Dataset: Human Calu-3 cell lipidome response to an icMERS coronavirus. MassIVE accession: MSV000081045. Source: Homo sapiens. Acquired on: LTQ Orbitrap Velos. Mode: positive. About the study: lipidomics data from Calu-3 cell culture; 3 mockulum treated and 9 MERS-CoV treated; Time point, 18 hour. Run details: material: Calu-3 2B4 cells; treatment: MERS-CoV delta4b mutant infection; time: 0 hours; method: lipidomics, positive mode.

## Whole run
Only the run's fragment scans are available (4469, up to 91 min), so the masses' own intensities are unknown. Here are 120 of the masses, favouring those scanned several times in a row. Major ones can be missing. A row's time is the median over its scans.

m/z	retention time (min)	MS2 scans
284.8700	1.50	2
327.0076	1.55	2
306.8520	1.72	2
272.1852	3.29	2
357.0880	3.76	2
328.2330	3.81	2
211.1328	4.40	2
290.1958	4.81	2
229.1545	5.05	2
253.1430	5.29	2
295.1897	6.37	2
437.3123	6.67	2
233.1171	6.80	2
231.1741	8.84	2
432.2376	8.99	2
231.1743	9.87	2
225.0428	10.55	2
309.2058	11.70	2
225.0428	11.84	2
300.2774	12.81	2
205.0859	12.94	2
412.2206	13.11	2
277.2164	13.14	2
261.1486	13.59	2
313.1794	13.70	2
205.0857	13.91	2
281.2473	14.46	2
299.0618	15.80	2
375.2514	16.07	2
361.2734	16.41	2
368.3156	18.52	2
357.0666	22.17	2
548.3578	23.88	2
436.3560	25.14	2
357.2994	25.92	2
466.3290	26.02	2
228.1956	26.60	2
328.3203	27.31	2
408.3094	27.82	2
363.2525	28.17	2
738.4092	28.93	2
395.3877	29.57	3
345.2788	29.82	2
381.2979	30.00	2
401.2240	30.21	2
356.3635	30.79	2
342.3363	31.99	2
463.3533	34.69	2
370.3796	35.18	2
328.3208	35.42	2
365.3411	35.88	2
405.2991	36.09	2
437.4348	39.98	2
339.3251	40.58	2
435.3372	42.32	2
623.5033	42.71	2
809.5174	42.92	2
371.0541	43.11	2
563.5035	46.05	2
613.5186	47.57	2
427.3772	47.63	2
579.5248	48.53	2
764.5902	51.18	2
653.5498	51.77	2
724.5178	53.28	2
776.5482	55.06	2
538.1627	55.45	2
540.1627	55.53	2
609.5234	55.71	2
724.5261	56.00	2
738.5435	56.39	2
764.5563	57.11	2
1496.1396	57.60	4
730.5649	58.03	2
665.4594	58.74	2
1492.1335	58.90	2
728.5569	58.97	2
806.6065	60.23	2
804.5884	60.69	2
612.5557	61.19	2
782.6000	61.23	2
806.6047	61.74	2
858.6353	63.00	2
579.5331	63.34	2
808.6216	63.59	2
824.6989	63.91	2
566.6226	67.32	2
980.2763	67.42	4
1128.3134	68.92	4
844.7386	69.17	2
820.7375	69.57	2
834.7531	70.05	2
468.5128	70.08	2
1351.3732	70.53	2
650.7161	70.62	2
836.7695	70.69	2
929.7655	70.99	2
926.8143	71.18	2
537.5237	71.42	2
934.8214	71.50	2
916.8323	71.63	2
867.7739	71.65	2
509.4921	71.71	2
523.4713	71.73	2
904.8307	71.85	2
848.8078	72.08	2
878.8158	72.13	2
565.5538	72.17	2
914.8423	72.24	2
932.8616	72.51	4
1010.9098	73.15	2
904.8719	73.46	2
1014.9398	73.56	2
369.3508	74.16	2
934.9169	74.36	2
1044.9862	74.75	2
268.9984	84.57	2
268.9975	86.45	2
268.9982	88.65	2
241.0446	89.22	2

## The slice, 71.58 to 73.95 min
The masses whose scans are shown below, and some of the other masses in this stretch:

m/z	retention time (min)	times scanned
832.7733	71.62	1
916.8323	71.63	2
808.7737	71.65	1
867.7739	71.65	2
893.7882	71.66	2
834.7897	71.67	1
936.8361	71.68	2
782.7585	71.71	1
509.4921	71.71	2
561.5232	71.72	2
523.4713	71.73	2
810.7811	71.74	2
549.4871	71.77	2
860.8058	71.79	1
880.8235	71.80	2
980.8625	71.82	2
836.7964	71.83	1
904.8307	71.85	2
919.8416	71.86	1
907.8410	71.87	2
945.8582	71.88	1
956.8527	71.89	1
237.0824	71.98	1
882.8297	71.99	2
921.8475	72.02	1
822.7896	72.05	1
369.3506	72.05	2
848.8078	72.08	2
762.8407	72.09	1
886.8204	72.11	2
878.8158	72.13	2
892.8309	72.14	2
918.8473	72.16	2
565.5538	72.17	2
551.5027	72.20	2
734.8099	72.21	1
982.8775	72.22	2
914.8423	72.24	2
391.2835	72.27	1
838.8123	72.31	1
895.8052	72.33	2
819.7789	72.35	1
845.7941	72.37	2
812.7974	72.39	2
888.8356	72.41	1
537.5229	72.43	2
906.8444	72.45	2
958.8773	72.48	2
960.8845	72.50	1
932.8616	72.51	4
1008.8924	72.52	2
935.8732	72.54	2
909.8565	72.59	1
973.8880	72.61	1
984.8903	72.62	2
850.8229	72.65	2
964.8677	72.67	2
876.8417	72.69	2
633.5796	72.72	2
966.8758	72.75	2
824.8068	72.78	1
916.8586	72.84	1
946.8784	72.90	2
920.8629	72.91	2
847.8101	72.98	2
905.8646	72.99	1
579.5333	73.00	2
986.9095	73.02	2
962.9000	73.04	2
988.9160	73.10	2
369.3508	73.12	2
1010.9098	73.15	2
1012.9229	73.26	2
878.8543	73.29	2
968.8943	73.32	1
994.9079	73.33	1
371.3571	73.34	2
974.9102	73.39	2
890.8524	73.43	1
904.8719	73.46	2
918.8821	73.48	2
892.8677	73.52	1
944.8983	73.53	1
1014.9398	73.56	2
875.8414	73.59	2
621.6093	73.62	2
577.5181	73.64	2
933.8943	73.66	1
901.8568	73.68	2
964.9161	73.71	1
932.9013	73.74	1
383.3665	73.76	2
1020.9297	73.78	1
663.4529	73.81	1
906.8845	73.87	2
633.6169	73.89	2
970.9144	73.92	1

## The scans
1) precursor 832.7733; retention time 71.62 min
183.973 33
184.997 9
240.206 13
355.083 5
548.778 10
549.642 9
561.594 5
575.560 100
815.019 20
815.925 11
Best ion formula, uncertain: C53H102NO5+.

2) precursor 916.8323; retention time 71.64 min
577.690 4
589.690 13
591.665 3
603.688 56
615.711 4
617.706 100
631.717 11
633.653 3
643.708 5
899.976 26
Best ion formula, uncertain: C58H110NO6+.

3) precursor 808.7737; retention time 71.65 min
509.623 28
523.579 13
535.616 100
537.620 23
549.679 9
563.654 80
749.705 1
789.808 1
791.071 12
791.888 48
Best ion formula, uncertain: C51H102NO5+.

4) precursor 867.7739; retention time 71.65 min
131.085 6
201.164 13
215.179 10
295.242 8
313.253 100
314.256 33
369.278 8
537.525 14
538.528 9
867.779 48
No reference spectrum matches. No formula scored well. Small ions: 131.085 C10H11+.

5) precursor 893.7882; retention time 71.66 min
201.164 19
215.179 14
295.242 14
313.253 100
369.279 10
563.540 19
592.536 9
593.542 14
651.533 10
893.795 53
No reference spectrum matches. No formula scored well.

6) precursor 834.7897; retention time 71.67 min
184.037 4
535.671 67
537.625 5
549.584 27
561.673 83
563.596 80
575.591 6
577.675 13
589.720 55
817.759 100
Best ion formula, uncertain: C53H104NO5+. A better scan would help confirm this.

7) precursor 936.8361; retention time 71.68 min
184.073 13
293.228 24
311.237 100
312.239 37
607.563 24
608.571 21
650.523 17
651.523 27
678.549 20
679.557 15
Best ion formula, uncertain: C61H110NO5+. Confidence 0.74.
Annotated peaks: 651.523 C42H69NO4+• | 607.563 C39H75O4+ | 311.237 C22H31O+ | 293.228 C22H29+

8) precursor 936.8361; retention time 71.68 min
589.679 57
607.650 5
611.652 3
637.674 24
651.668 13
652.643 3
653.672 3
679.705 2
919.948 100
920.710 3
Best ion formula, uncertain: C61H110NO5+. A better scan would help confirm this.

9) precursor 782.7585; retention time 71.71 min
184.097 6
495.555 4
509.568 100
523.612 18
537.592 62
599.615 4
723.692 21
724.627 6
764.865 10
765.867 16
Best ion formula, uncertain: C49H100NO5+.

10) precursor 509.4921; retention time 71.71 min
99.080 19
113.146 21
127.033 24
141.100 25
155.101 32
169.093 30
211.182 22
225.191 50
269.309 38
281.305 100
Best ion formula, uncertain: C33H65O3+. A better scan would help confirm this. Much of the strong signal is not assigned to this ion.

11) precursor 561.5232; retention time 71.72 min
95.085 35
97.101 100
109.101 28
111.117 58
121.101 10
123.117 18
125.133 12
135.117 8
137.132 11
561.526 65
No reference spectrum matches. Tentative formulas, best first: C37H69O3+, score 0.86. If C37H69O3+: assigned product ions: 137.132 C10H17+, 135.117 C10H15+, 125.133 C9H17+, 123.117 C9H15+, 121.101 C9H13+, 111.117 C8H15+, 109.101 C8H13+, 97.101 C7H13+, 95.085 C7H11+.

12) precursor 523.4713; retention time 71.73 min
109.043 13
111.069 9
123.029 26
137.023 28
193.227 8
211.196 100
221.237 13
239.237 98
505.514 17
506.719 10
Best ion formula, uncertain: C33H63O4+.

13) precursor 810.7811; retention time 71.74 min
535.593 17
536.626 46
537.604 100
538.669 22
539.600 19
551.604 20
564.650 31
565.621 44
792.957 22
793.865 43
Best ion formula, uncertain: C51H102NO5+. The selected precursor is its M+2 isotope peak.

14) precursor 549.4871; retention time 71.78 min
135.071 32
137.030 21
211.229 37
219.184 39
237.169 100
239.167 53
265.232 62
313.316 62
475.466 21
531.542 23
Composition C35H65O4+; not identified further. A better scan would help confirm this. Much of the strong signal is not assigned to this ion.

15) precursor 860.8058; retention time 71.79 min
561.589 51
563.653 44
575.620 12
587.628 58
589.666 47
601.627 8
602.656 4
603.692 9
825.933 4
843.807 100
Best ion formula, uncertain: C55H106NO5+.

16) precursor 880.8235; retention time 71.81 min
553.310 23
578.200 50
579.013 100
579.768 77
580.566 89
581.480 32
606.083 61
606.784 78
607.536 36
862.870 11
Best ion formula, uncertain: C55H108NO6+. The selected precursor is its M+2 isotope peak.

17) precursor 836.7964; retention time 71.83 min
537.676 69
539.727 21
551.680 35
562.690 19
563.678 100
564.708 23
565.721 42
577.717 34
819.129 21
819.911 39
Best ion formula, uncertain: C53H104NO5+. The selected precursor is its M+2 isotope peak.

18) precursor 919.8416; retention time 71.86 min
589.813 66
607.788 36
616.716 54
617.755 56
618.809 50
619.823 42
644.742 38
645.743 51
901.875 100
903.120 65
Best ion formula, uncertain: C57H111N2O6+. This ion alone may not settle the call.

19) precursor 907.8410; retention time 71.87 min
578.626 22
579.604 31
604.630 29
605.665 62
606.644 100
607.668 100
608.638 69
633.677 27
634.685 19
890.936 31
Best ion formula, uncertain: C56H111N2O6+. This ion alone may not settle the call.

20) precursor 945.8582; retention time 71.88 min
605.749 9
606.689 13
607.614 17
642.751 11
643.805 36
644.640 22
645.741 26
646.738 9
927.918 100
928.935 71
Best ion formula, uncertain: C59H113N2O6+. This ion alone may not settle the call.

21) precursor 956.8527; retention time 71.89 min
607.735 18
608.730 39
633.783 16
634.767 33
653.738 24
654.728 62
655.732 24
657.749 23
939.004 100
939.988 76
Best ion formula, uncertain: C61H112NO6+. The selected precursor is its M+2 isotope peak.

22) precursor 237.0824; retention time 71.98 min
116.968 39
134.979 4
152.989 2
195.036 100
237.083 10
Reads as inorganic or metal-containing ion. Confidence 0.93.

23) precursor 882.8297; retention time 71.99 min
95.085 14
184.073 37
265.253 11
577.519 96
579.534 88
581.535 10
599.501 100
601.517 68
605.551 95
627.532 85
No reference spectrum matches. No formula scored well. Small ions: 95.085 C7H11+.

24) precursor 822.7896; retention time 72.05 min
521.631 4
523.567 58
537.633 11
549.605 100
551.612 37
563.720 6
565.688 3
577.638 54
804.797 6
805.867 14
Best ion formula, uncertain: C52H104NO5+. A better scan would help confirm this.

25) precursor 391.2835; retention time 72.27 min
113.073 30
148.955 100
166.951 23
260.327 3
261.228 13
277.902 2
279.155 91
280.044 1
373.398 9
Best ion formula, uncertain: C24H39O4+. Much of the strong signal is not assigned to this ion.

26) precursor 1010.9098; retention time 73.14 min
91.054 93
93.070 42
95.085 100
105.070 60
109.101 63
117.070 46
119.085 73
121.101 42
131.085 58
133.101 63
Best ion formula, uncertain: C65H120NO6+.
Annotated peaks: 133.101 C10H13+ | 131.085 C10H11+ | 121.101 C9H13+ | 119.085 C9H11+ | 117.070 C9H9+ | 109.101 C8H13+ | 105.070 C8H9+ | 95.085 C7H11+ | 93.070 C7H9+ | 91.054 C7H7+

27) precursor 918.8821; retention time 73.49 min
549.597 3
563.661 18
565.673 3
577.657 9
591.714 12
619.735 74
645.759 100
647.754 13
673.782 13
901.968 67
Best ion formula, uncertain: C59H116NO5+. A better scan would help confirm this.

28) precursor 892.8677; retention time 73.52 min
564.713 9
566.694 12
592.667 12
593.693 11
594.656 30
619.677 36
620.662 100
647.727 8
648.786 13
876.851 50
Best ion formula, uncertain: C57H114NO5+.

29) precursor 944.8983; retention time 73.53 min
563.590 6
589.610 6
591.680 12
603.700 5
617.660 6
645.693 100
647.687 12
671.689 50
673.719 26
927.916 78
Best ion formula, uncertain: C61H118NO5+. A better scan would help confirm this.

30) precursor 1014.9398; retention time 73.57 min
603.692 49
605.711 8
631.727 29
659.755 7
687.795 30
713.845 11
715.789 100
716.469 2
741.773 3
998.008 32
Best ion formula, uncertain: C65H124NO6+. A better scan would help confirm this.

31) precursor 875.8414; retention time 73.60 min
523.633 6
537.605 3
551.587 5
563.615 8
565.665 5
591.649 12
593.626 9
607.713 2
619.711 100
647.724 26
C57H111O5+; most likely C57H110O5 as [M+H]+. No structure assigned. A better scan would help confirm this. Confidence 0.87.
Annotated peaks: 619.711 C44H91+

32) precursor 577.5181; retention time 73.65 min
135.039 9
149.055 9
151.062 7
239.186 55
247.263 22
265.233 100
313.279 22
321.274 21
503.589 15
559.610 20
Composition C37H69O4+; not identified further. A better scan would help confirm this. Much of the strong signal is not assigned to this ion.

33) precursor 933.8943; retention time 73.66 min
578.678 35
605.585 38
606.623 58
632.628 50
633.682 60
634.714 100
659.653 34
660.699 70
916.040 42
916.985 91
Best ion formula, uncertain: C59H117N2O5+. A better scan would help confirm this.

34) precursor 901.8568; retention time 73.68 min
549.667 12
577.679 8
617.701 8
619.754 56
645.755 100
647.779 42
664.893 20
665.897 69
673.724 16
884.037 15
Composition C59H113O5+; not identified further. A better scan would help confirm this.

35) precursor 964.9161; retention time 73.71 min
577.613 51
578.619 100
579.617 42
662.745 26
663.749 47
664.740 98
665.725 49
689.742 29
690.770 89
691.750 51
Best ion formula, uncertain: C61H120NO6+. The selected precursor is its M+2 isotope peak.

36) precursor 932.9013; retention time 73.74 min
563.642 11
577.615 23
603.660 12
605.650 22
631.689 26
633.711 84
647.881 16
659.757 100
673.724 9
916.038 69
Best ion formula, uncertain: C60H118NO5+. A better scan would help confirm this.

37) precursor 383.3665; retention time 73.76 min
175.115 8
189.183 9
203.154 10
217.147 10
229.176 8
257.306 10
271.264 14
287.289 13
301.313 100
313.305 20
Composition C28H47+; not identified further. A better scan would help confirm this. Much of the strong signal is not assigned to this ion.

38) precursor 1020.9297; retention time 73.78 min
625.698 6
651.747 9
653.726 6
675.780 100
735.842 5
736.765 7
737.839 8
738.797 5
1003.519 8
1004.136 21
Best ion formula, uncertain: C67H122NO5+. A better scan would help confirm this.

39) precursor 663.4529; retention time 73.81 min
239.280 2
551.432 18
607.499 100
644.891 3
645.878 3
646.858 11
Composition C42H64O4P+; not identified further. A better scan would help confirm this.

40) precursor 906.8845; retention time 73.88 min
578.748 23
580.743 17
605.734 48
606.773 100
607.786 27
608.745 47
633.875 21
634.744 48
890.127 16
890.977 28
Best ion formula, uncertain: C58H116NO5+. A better scan would help confirm this.

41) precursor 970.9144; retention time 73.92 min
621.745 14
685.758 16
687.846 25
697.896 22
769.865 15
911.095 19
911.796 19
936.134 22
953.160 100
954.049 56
Best ion formula, uncertain: C63H120NO5+.

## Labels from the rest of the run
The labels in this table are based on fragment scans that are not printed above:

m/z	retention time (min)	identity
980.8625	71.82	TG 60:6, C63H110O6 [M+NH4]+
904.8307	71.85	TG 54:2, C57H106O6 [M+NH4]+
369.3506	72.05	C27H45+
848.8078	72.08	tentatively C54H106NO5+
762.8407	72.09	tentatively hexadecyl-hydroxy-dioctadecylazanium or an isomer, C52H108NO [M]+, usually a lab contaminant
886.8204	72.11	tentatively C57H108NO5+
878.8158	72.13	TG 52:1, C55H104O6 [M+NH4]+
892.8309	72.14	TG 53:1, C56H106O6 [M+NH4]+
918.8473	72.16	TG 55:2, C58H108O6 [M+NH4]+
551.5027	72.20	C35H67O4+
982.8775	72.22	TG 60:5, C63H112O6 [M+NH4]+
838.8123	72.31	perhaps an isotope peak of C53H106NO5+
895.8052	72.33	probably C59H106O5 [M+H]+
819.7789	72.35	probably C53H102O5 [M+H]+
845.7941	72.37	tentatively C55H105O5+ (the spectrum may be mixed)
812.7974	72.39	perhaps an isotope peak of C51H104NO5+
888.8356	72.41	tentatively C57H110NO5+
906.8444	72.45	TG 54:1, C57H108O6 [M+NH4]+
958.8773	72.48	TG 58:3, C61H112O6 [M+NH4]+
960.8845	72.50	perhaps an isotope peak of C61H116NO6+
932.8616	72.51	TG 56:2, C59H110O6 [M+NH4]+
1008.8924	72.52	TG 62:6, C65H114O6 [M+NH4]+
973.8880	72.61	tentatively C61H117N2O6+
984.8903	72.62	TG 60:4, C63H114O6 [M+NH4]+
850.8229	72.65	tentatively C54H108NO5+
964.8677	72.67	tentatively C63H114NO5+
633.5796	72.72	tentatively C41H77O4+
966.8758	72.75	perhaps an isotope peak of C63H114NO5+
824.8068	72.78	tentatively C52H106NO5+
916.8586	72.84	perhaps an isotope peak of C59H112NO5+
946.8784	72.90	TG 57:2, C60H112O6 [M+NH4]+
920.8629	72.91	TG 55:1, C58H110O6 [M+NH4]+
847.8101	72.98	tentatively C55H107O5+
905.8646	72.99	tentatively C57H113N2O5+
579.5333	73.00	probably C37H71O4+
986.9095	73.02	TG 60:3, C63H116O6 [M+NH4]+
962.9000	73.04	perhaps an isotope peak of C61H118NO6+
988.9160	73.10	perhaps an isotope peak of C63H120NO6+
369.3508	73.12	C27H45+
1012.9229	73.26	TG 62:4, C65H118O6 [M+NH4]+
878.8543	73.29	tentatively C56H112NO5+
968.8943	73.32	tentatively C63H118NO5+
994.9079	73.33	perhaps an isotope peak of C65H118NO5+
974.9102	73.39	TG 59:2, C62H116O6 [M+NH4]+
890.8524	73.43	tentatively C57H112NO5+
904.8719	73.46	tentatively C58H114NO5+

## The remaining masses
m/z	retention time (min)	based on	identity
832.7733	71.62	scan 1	tentatively C53H102NO5+
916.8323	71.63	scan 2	tentatively C58H110NO6+
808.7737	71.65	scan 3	tentatively C51H102NO5+
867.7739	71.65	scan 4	unknown
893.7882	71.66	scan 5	unknown
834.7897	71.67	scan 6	tentatively C53H104NO5+
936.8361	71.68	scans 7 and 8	tentatively C61H110NO5+
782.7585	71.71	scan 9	tentatively C49H100NO5+
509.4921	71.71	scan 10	tentatively C33H65O3+ (the spectrum may be mixed)
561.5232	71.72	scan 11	unknown
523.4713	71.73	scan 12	tentatively C33H63O4+
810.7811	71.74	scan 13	perhaps an isotope peak of C51H102NO5+
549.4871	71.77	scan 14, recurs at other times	probably C35H65O4+ (the spectrum may be mixed) (perhaps background, or a peak's tail)
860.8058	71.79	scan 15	tentatively C55H106NO5+
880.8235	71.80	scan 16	perhaps an isotope peak of C55H108NO6+
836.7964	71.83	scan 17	perhaps an isotope peak of C53H104NO5+
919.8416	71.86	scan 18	tentatively C57H111N2O6+
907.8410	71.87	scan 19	tentatively C56H111N2O6+
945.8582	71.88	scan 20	tentatively C59H113N2O6+
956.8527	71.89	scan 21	perhaps an isotope peak of C61H112NO6+
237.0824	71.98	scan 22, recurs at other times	probably an inorganic or metal-containing ion (perhaps background, or a peak's tail)
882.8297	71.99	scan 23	unknown
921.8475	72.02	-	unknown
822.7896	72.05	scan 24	tentatively C52H104NO5+
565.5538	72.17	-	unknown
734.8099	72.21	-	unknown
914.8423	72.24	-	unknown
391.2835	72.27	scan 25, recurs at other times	tentatively C24H39O4+ (the spectrum may be mixed) (perhaps background, or a peak's tail)
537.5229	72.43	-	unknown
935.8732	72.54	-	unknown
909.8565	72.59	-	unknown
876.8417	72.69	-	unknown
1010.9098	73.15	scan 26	tentatively C65H120NO6+
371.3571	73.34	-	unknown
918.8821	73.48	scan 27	tentatively C59H116NO5+
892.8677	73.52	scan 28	tentatively C57H114NO5+
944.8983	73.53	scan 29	tentatively C61H118NO5+
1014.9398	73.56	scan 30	tentatively C65H124NO6+
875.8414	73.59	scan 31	probably C57H110O5 [M+H]+
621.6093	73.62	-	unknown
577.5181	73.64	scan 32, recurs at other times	probably C37H69O4+ (the spectrum may be mixed) (perhaps background, or a peak's tail)
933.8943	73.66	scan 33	tentatively C59H117N2O5+
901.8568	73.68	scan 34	probably C59H113O5+
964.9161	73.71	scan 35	perhaps an isotope peak of C61H120NO6+
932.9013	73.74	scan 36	tentatively C60H118NO5+
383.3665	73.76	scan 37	probably C28H47+ (the spectrum may be mixed)
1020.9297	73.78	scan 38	tentatively C67H122NO5+
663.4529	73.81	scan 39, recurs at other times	probably C42H64O4P+ (perhaps background, or a peak's tail)
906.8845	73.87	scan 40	tentatively C58H116NO5+
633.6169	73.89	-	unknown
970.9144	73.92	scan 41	tentatively C63H120NO5+